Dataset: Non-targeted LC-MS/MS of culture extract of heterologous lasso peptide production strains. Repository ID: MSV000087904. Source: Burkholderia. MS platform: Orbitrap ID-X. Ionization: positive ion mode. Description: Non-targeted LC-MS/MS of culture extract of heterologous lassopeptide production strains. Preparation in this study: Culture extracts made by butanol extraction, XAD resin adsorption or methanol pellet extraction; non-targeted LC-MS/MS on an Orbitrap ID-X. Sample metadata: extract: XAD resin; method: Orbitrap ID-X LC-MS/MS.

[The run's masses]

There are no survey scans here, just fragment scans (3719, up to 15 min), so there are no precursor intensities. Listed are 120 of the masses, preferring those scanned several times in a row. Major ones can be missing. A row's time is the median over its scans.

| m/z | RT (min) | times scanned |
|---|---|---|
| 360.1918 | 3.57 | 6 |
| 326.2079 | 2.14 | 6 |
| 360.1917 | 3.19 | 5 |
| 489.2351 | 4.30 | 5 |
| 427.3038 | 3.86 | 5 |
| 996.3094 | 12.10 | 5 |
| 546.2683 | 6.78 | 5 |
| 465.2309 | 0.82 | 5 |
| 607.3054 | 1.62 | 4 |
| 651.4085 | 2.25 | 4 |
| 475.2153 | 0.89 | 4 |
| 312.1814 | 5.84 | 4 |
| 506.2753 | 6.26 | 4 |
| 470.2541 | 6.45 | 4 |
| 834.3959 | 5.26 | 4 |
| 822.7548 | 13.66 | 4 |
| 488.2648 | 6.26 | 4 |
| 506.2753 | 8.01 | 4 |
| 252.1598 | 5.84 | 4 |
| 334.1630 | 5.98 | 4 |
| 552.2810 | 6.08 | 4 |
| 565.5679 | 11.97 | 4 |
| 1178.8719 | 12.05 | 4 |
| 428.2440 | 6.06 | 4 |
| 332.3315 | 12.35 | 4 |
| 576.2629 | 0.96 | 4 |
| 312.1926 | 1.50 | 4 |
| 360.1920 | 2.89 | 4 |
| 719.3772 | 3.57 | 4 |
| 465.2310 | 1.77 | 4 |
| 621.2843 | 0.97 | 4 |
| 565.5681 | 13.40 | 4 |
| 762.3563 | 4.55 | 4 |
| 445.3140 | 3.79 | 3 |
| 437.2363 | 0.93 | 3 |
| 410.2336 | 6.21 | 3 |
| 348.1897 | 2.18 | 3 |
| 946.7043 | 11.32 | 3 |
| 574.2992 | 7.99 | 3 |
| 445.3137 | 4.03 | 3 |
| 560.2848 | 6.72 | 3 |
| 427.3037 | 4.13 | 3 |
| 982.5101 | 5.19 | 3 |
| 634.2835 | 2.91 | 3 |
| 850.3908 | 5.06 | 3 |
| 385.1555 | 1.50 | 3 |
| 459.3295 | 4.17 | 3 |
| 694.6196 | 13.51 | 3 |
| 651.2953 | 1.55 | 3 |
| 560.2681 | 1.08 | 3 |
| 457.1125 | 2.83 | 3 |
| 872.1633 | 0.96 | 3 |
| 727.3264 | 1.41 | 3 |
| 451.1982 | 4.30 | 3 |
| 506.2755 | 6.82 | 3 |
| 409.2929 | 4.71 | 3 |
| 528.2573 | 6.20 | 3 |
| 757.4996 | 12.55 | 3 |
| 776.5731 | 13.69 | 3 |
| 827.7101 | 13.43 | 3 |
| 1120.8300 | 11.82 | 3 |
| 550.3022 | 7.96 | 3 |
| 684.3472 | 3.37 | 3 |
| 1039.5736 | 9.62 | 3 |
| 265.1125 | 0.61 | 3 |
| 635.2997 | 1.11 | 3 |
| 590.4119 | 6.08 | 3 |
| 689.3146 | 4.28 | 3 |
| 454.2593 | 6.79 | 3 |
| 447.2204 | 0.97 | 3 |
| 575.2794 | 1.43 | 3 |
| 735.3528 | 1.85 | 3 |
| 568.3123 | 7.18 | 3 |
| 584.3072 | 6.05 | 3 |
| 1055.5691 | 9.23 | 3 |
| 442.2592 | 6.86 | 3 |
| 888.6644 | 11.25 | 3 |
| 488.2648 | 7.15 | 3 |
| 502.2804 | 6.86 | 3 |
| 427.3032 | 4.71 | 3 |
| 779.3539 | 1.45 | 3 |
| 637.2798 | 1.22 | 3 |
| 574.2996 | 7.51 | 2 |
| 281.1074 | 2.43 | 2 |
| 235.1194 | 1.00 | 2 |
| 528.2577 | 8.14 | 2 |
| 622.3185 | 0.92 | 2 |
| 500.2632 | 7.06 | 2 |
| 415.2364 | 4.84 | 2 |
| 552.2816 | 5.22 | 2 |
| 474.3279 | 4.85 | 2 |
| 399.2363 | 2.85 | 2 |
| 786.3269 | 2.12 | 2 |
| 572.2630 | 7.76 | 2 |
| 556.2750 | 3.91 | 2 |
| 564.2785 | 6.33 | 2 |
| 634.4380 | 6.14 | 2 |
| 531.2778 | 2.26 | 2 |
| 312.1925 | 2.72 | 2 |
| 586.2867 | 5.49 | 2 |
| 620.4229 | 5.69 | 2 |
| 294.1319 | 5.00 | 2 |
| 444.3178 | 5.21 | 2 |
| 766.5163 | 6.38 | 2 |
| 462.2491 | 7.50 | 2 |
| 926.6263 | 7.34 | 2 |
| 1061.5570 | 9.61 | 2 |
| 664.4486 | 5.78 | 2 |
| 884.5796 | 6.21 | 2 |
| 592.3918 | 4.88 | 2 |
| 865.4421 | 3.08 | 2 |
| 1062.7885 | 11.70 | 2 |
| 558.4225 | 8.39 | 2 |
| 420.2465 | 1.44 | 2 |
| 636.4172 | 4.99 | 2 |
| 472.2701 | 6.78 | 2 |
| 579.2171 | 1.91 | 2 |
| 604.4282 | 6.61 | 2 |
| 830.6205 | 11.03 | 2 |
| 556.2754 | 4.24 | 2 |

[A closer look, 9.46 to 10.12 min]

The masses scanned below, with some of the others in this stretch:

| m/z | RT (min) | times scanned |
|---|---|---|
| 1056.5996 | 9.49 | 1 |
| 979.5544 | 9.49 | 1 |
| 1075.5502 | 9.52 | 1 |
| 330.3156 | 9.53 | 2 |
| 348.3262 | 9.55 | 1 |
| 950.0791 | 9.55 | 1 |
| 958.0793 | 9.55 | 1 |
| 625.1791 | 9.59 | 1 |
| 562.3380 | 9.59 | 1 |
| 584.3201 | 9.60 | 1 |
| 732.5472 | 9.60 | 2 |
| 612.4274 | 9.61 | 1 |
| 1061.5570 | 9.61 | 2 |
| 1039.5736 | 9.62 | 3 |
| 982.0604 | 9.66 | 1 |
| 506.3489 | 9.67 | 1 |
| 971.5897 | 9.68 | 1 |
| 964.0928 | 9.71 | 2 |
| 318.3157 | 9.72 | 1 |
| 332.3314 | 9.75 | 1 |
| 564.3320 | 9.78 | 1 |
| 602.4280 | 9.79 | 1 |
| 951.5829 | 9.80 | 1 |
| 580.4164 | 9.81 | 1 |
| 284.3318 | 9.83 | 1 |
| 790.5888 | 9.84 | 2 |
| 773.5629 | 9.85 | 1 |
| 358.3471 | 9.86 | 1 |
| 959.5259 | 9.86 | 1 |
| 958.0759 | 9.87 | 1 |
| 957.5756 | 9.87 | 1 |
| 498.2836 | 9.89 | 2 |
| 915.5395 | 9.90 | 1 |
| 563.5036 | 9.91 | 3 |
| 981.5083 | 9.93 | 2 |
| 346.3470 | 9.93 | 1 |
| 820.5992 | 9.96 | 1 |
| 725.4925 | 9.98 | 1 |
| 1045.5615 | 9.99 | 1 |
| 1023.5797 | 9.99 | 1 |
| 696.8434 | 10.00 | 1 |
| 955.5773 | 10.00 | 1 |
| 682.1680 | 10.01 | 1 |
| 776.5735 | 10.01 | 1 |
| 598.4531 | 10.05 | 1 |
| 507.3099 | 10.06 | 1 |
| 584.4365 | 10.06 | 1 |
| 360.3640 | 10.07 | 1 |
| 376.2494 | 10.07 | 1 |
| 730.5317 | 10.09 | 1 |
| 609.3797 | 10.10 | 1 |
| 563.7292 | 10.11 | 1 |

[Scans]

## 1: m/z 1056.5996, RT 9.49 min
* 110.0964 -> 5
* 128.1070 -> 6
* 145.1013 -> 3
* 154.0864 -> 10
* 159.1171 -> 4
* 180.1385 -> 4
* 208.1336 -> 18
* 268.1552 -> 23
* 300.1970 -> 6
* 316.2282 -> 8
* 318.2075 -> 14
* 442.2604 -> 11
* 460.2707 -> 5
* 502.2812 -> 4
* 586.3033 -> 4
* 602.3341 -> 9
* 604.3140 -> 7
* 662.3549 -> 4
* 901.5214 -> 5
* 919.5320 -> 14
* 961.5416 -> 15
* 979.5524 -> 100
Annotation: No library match. No confident formula. By mass alone: 154.0864 C8H12NO2+, 128.1070 C7H14NO+.

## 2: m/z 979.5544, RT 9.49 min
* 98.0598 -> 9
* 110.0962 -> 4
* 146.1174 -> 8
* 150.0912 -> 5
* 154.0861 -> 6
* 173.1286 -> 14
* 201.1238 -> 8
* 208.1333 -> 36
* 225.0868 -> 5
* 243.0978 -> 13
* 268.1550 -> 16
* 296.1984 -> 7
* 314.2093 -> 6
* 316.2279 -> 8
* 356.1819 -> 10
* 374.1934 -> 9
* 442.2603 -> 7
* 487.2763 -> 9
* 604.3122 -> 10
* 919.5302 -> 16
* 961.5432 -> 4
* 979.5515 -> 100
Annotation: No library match. No confident formula. Precursor loses H2O to 961.5432, C2H4O2 to 919.5302. By mass alone: 173.1286 C8H17N2O2+, 154.0861 C8H12NO2+, 150.0912 C9H12NO+, 146.1174 C7H16NO2+, 110.0962 C7H12N+, 98.0598 C5H8NO+.

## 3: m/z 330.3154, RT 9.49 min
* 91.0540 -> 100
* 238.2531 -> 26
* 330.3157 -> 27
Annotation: Tentatively benzyl-dimethyl-tetradec-1-enylazanium, CCCCCCCCCCCCC=C[N+](C)(C)Cc1ccccc1 or a related isomer (C23H40N, [M]+). (p = 0.62).
Fragment ions: 91.0540 C7H7+; 238.2531 C16H32N+; 330.3157 precursor

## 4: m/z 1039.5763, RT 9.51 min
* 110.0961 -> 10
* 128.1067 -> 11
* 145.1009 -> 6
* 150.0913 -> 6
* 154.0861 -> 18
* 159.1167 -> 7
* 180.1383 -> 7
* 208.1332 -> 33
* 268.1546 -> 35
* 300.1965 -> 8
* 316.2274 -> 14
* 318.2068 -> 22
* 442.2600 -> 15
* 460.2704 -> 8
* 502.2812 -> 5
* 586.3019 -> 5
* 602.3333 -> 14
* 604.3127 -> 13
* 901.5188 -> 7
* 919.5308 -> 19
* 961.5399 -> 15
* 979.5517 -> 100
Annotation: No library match. No confident formula. Precursor loses C2H4O2 to 979.5517. By mass alone: 159.1167 C12H15+, 150.0913 C9H12NO+, 145.1009 C11H13+, 110.0961 C7H12N+.

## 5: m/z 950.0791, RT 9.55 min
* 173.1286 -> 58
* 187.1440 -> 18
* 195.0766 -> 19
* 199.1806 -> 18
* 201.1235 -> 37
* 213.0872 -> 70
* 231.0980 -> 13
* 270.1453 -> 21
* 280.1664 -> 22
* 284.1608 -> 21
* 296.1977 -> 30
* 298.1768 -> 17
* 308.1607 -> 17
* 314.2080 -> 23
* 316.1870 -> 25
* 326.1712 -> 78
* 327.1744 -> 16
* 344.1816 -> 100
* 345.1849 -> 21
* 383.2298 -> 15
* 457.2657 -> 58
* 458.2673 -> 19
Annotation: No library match. No confident formula. By mass alone: 173.1286 C8H17N2O2+.

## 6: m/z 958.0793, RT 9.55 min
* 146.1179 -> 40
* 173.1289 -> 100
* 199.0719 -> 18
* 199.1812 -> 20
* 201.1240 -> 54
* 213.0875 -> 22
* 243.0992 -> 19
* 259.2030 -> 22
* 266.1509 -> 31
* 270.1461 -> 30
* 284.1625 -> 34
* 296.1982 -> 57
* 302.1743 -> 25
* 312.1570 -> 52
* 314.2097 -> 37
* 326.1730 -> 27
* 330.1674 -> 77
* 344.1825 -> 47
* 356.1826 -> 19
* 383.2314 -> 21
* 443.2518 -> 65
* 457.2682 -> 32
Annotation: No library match. No confident formula. By mass alone: 173.1289 C8H17N2O2+, 146.1179 C7H16NO2+.

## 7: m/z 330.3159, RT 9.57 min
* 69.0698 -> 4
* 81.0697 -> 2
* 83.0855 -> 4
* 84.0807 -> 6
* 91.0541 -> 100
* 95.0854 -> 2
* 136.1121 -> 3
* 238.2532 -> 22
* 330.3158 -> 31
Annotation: Ion formula C23H40N+; adduct and structure open. (p = 1.00).
Fragment ions: 84.0807 C5H10N+; 91.0541 C7H7+; 238.2532 C16H32N+; 330.3158 precursor

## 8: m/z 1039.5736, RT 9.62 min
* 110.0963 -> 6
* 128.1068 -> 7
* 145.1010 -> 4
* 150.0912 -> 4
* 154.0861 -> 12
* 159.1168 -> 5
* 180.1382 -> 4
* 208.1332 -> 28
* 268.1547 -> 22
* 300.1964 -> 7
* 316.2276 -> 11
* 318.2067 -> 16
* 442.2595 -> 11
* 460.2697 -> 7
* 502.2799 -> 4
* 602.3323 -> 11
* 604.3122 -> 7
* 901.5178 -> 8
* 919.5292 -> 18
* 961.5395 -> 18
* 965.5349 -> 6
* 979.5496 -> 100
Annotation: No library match. No confident formula. Precursor loses C2H4O2 to 979.5496. By mass alone: 154.0861 C8H12NO2+, 128.1068 C7H14NO+, 110.0963 C7H12N+.

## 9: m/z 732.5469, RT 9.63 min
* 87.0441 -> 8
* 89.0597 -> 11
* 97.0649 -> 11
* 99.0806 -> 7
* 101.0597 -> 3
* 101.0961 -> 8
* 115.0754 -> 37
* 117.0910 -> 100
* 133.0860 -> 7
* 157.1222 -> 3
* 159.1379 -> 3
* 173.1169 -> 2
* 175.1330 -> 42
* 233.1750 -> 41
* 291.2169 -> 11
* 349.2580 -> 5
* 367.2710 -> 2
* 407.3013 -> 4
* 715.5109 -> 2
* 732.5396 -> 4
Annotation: [M+NH4]+ of C36H74O13, probably PPG (12), CC(O)COC(C)COC(C)COC(C)COC(C)COC(C)COC(C)COC(C)COC(C)COC(C)COC(C)COC(C)CO. (p = 0.88).
Ranked candidates for C36H74O13 [M+NH4]+: 88% PPG (12), CC(O)COC(C)COC(C)COC(C)COC(C)COC(C)COC(C)COC(C)COC(C)COC(C)COC(C)COC(C)CO; 12% none of these
Fragment ions: 87.0441 C4H7O2+; 89.0597 C4H9O2+ (piece *COC(C)CO); 97.0649 C6H9O+; 99.0806 C6H11O+; 101.0961 C6H13O+; 115.0754 C6H11O2+; 117.0910 C6H13O2+; 175.1330 C9H19O3+; 233.1750 C12H25O4+; 291.2169 C15H31O5+; 349.2580 C18H37O6+; 732.5396 precursor

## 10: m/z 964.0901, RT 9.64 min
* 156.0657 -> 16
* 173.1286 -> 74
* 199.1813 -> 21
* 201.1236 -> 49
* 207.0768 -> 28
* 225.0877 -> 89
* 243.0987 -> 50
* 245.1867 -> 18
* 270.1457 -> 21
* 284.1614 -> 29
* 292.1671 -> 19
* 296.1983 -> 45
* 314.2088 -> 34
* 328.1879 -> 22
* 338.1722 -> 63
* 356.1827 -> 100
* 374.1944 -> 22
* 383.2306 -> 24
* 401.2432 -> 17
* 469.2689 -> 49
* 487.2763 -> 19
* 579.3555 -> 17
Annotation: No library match. No confident formula. By mass alone: 173.1286 C8H17N2O2+, 156.0657 C7H10NO3+.

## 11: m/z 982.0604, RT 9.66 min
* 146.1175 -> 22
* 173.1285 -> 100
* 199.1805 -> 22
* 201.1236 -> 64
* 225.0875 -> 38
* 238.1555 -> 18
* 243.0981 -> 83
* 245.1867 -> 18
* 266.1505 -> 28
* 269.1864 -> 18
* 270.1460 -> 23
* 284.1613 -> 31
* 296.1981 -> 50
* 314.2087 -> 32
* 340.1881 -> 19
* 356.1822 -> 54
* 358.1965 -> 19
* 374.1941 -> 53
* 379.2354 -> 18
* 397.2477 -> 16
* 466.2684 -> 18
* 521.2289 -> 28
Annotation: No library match. No confident formula. By mass alone: 173.1285 C8H17N2O2+, 146.1175 C7H16NO2+.

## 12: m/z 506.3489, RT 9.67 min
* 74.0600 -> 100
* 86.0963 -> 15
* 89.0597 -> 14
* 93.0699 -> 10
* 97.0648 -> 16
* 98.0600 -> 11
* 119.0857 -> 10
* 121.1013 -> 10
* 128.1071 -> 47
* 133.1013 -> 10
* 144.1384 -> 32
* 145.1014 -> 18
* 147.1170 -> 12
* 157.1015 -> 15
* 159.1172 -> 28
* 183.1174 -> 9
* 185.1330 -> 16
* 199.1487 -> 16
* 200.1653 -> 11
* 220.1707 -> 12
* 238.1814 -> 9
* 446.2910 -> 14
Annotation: Best ion formula, uncertain: C29H48NO6+. (p = 0.82).
Fragment ions: 74.0600 C3H8NO+; 86.0963 C5H12N+; 93.0699 C7H9+; 97.0648 C6H9O+; 98.0600 C5H8NO+; 119.0857 C9H11+; 121.1013 C9H13+; 128.1071 C7H14NO+; 144.1384 C8H18NO+; 145.1014 C11H13+; 147.1170 C11H15+; 157.1015 C12H13+; 159.1172 C12H15+; 183.1174 C14H15+; 185.1330 C14H17+; 199.1487 C15H19+; 200.1653 C11H22NO2+; 220.1707 C14H22NO+; 446.2910 C26H40NO5+

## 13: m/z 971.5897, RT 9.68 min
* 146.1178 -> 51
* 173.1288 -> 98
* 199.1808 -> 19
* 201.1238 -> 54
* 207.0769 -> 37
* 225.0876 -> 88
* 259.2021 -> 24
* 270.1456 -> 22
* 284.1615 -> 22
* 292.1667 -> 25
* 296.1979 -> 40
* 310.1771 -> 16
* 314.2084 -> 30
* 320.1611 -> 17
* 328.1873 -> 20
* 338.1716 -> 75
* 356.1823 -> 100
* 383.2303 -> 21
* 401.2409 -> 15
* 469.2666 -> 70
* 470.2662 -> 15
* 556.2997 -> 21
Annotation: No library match. No confident formula. By mass alone: 173.1288 C8H17N2O2+, 146.1178 C7H16NO2+.

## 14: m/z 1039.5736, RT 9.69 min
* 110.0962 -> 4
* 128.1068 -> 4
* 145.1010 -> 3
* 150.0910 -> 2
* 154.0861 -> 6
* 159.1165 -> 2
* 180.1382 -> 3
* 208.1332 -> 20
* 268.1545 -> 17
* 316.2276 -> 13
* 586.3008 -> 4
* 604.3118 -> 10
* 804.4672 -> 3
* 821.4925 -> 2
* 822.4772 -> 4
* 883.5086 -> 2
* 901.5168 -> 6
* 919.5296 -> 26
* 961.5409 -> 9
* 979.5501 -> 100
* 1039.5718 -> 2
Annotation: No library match. No confident formula. Precursor loses C2H4O2 to 979.5501. By mass alone: 154.0861 C8H12NO2+.

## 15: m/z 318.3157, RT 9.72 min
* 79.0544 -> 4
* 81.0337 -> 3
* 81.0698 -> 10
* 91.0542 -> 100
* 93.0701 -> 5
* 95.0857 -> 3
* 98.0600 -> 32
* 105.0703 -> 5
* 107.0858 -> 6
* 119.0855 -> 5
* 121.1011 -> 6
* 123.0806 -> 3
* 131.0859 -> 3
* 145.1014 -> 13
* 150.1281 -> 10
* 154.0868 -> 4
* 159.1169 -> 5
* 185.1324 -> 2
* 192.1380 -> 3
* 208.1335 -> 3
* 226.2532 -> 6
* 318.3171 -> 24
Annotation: Ion formula C22H40N+; adduct and structure open. (p = 1.00).
Ranked candidates for C22H40N [M]+: 20% Benzalkonium, CCCCCCCCCCCCC[N+](C)(C)Cc1ccccc1; 6% CCCCCCCCCCC(C)[N+](C)(CC)Cc1ccccc1 (in silico); 74% none of these
Fragment ions: 81.0698 C6H9+; 91.0542 C7H7+; 93.0701 C7H9+; 105.0703 C8H9+; 107.0858 C8H11+; 119.0855 C9H11+; 121.1011 C9H13+; 145.1014 C11H13+; 150.1281 C10H16N+; 159.1169 C12H15+; 226.2532 C15H32N+; 318.3171 precursor

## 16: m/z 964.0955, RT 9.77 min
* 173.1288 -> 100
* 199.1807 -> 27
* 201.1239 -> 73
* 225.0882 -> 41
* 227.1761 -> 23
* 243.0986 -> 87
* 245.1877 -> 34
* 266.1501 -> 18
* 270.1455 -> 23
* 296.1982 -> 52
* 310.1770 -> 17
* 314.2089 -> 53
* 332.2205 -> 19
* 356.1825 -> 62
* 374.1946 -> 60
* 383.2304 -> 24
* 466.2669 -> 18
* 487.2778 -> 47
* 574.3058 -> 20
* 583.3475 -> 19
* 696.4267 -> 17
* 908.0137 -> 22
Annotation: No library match. No confident formula. By mass alone: 173.1288 C8H17N2O2+.

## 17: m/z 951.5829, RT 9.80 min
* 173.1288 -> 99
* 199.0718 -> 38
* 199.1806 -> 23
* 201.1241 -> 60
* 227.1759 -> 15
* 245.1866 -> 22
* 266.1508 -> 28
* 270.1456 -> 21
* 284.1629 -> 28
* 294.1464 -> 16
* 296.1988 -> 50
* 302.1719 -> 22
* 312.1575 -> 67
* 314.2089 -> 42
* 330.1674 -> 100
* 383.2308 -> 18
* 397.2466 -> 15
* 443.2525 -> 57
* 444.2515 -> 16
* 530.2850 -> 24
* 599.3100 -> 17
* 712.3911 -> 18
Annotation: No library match. No confident formula. By mass alone: 173.1288 C8H17N2O2+.

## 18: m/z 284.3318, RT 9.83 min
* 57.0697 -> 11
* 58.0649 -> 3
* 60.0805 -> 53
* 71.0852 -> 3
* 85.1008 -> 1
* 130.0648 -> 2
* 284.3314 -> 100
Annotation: Likely formula C19H42N ([M]+, ion C19H42N+). (p = 1.00).
Ranked candidates for C19H42N [M]+: 18% cetrimonium, CCCCCCCCCCCCCCCC[N+](C)(C)C; 82% none of these
Fragment ions: 57.0697 C4H9+; 58.0649 C3H8N+; 60.0805 C3H10N+; 71.0852 C5H11+; 284.3314 precursor

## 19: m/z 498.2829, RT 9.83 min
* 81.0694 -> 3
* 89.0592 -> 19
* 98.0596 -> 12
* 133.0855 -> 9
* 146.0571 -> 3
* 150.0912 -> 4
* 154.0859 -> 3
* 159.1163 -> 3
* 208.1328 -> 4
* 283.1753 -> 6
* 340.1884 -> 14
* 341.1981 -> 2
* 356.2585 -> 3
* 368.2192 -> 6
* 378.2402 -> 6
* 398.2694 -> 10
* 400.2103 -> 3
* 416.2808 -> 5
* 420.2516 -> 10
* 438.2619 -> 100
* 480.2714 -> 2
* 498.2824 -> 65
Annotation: Likely formula C27H41NO6 ([M+Na]+, ion C27H41NNaO6+). (p = 0.99).
Ranked candidates for C27H41NO6 [M+Na]+: 4% CC(=O)OC(C)C=CC(=O)NC1CC(C)C(CC=C(C)C=CC2CC3(CCO2)OC3C)OC1C; 4% CC(=O)CC1CC2(CO2)CC(C=CC(C)=CCC2OC(C)C(NC(=O)C=CC(C)O)CC2C)O1; 4% CC(=O)OC(C)C=CC(=O)NC1CCC(CC=C(C)C=CC2OC(C)(C)CC3(CO3)C2O)CC1; 88% none of these
Fragment ions: 98.0596 C5H8NO+; 208.1328 C12H18NO2+; 340.1884 C19H27NNaO3+; 368.2192 C21H31NNaO3+; 378.2402 C23H33NNaO2+; 398.2694 C25H36NO3+; 416.2808 C25H38NO4+; 420.2516 C25H35NNaO3+; 438.2619 C25H37NNaO4+; 498.2824 precursor

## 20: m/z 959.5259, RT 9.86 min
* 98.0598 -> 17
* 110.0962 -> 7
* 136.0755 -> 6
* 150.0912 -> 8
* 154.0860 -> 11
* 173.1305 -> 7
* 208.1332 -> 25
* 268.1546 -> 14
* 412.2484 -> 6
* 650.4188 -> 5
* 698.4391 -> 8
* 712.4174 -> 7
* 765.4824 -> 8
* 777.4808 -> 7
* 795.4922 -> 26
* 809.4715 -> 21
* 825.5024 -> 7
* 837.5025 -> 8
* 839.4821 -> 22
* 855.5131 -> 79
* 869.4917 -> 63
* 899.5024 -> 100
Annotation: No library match. No confident formula. Precursor loses C2H4O2 to 899.5024. By mass alone: 150.0912 C9H12NO+, 110.0962 C7H12N+.

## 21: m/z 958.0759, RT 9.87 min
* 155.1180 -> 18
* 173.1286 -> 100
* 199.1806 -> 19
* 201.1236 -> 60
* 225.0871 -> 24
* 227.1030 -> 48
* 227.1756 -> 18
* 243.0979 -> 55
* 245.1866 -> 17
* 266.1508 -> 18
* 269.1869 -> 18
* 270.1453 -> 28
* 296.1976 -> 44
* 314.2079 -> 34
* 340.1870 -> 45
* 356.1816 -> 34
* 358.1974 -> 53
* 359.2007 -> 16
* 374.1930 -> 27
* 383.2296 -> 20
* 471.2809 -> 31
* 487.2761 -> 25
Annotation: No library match. No confident formula. By mass alone: 173.1286 C8H17N2O2+, 155.1180 C8H15N2O+.

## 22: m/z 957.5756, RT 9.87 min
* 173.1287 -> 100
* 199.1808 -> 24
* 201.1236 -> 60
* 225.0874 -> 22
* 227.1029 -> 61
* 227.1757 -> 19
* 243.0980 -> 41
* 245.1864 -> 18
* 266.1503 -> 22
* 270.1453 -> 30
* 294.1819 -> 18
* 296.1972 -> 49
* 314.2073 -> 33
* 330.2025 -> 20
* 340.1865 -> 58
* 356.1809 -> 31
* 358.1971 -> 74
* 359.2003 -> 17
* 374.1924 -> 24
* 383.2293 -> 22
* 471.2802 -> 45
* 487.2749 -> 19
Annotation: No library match. No confident formula. By mass alone: 173.1287 C8H17N2O2+.

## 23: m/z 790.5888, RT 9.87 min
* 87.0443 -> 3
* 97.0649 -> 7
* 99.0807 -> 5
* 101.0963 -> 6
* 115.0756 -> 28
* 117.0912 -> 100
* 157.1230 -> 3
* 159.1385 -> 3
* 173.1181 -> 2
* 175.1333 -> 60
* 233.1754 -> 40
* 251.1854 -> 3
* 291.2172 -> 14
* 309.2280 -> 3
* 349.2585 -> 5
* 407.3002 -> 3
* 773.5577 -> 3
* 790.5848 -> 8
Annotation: Tentatively CC(O)COC(C)COC(C)COC(C)COC(C)COC(C)COC(C)COC(C)COC(C)COC(C)COC(C)COC(C)COC(C)CO (C39H80O14, [M+NH4]+). (p = 0.55).
Ranked candidates for C39H80O14 [M+NH4]+: 55% CC(O)COC(C)COC(C)COC(C)COC(C)COC(C)COC(C)COC(C)COC(C)COC(C)COC(C)COC(C)COC(C)CO; 45% none of these
Fragment ions: 97.0649 C6H9O+; 99.0807 C6H11O+; 101.0963 C6H13O+; 115.0756 C6H11O2+; 117.0912 C6H13O2+; 175.1333 C9H19O3+; 233.1754 C12H25O4+; 291.2172 C15H31O5+; 349.2585 C18H37O6+; 790.5848 precursor

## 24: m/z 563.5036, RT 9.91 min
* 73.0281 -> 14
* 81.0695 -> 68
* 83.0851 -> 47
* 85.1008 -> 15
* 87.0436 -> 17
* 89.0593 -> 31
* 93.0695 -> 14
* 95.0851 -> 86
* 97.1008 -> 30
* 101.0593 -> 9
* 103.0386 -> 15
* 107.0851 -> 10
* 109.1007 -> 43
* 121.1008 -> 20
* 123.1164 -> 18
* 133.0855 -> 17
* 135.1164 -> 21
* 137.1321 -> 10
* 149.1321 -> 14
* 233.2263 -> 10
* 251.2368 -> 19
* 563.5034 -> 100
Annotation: Best ion formula, uncertain: C36H67O4+.
Fragment ions: 73.0281 C3H5O2+; 81.0695 C6H9+; 83.0851 C6H11+; 85.1008 C6H13+; 87.0436 C4H7O2+; 93.0695 C7H9+; 95.0851 C7H11+; 97.1008 C7H13+; 101.0593 C5H9O2+; 103.0386 C4H7O3+; 107.0851 C8H11+; 109.1007 C8H13+; 121.1008 C9H13+; 123.1164 C9H15+; 135.1164 C10H15+; 137.1321 C10H17+; 149.1321 C11H17+; 233.2263 C17H29+; 251.2368 C17H31O+; 563.5034 precursor

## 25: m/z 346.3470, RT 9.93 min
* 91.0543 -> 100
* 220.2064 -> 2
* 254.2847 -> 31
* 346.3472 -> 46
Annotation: Likely formula C24H44N ([M]+, ion C24H44N+). (p = 0.93).
Ranked candidates for C24H44N [M]+: 45% benzyl-dimethyl-pentadecylazanium, CCCCCCCCCCCCCCC[N+](C)(C)Cc1ccccc1; 3% benzyl-bis(2-ethylhexyl)-methylazanium, CCCCC(CC)C[N+](C)(Cc1ccccc1)CC(CC)CCCC; 52% none of these
Fragment ions: 91.0543 C7H7+; 254.2847 C17H36N+; 346.3472 precursor

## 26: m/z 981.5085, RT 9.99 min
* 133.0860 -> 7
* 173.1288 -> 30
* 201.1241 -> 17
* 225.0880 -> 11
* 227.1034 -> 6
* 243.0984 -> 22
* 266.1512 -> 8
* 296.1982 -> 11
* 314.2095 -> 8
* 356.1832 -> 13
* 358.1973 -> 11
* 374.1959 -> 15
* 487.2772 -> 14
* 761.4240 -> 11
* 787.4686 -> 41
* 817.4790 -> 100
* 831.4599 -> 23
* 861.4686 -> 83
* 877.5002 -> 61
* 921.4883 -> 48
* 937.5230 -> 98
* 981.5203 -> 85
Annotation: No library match. No confident formula. Precursor loses C2H4O2 to 921.4883. By mass alone: 173.1288 C8H17N2O2+.

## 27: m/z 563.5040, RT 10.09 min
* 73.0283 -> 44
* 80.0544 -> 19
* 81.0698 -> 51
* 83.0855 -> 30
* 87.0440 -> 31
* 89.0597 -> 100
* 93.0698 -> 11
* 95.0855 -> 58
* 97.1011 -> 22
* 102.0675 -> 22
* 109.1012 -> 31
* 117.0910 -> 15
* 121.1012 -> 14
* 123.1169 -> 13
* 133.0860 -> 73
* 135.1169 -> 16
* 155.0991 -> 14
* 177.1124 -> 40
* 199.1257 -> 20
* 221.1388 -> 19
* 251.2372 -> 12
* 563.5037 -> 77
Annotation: Best ion formula, uncertain: C36H67O4+. (p = 0.51).
Fragment ions: 73.0283 C3H5O2+; 81.0698 C6H9+; 83.0855 C6H11+; 87.0440 C4H7O2+; 93.0698 C7H9+; 95.0855 C7H11+; 97.1011 C7H13+; 109.1012 C8H13+; 117.0910 C6H13O2+; 121.1012 C9H13+; 123.1169 C9H15+; 135.1169 C10H15+; 251.2372 C17H31O+; 563.5037 precursor

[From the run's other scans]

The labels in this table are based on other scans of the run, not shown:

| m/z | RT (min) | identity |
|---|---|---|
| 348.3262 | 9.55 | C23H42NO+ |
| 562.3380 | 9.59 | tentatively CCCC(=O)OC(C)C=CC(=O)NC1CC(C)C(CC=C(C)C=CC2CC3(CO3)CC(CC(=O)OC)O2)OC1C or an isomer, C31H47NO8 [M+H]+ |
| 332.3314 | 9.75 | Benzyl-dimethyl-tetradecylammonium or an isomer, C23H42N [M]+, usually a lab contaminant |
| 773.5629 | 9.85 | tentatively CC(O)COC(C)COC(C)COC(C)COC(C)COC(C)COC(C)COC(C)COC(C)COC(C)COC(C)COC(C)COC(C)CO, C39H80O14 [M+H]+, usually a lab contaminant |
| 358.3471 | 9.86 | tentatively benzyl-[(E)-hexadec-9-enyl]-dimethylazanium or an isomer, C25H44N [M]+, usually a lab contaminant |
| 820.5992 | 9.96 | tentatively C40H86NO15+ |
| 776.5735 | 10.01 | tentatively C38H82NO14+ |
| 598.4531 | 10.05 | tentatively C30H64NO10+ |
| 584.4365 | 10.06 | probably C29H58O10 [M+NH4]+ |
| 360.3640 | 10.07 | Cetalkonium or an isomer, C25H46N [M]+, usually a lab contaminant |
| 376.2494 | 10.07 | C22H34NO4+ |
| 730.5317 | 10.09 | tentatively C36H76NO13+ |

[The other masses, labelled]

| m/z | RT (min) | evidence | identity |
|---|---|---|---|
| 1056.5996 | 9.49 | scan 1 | unknown |
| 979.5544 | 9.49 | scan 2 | unknown |
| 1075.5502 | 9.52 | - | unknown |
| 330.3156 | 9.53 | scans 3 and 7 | tentatively benzyl-dimethyl-tetradec-1-enylazanium or an isomer, C23H40N [M]+, usually a lab contaminant |
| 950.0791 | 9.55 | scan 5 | unknown |
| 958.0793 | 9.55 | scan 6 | unknown |
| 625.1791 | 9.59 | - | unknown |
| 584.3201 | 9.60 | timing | probably [M+Na]+ of the molecule that gives 562.3380 (C31H47NO8) |
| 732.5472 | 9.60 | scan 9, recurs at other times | likely PPG (12), C36H74O13 [M+NH4]+, usually a lab contaminant (perhaps background, or a peak's tail) |
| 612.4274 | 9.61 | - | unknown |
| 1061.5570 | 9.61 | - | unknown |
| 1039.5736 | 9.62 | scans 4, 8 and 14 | unknown |
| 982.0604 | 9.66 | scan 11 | unknown |
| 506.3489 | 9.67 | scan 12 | tentatively C29H48NO6+ |
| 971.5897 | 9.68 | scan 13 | unknown |
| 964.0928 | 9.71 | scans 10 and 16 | unknown |
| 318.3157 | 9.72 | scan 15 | C22H40N+ |
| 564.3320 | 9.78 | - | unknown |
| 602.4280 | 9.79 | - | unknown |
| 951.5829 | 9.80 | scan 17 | unknown |
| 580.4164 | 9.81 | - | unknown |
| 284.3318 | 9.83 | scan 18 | probably C19H42N [M]+ |
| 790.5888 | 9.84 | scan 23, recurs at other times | tentatively CC(O)COC(C)COC(C)COC(C)COC(C)COC(C)COC(C)COC(C)COC(C)COC(C)COC(C)COC(C)COC(C)CO, C39H80O14 [M+NH4]+, usually a lab contaminant (perhaps background, or a peak's tail) |
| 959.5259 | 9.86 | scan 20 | unknown |
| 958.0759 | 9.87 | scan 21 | unknown |
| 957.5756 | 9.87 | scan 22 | unknown |
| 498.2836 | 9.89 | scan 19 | probably C27H41NO6 [M+Na]+ |
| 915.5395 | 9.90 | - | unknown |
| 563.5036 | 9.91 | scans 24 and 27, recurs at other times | tentatively C36H67O4+ (perhaps background, or a peak's tail) |
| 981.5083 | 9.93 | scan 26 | unknown |
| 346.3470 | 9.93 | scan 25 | probably C24H44N [M]+ |
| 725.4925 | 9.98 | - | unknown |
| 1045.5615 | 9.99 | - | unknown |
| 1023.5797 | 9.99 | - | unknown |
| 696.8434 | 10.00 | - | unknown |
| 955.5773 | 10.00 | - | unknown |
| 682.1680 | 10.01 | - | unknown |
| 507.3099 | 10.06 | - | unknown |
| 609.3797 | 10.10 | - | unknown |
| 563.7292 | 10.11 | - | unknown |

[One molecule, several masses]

- At 9.59 min, 2 masses probably come from one molecule, tentatively CCCC(=O)OC(C)C=CC(=O)NC1CC(C)C(CC=C(C)C=CC2CC3(CO3)CC(CC(=O)OC)O2)OC1C or an isomer (C31H47NO8): 562.3380 [M+H]+ and 584.3201 [M+Na]+.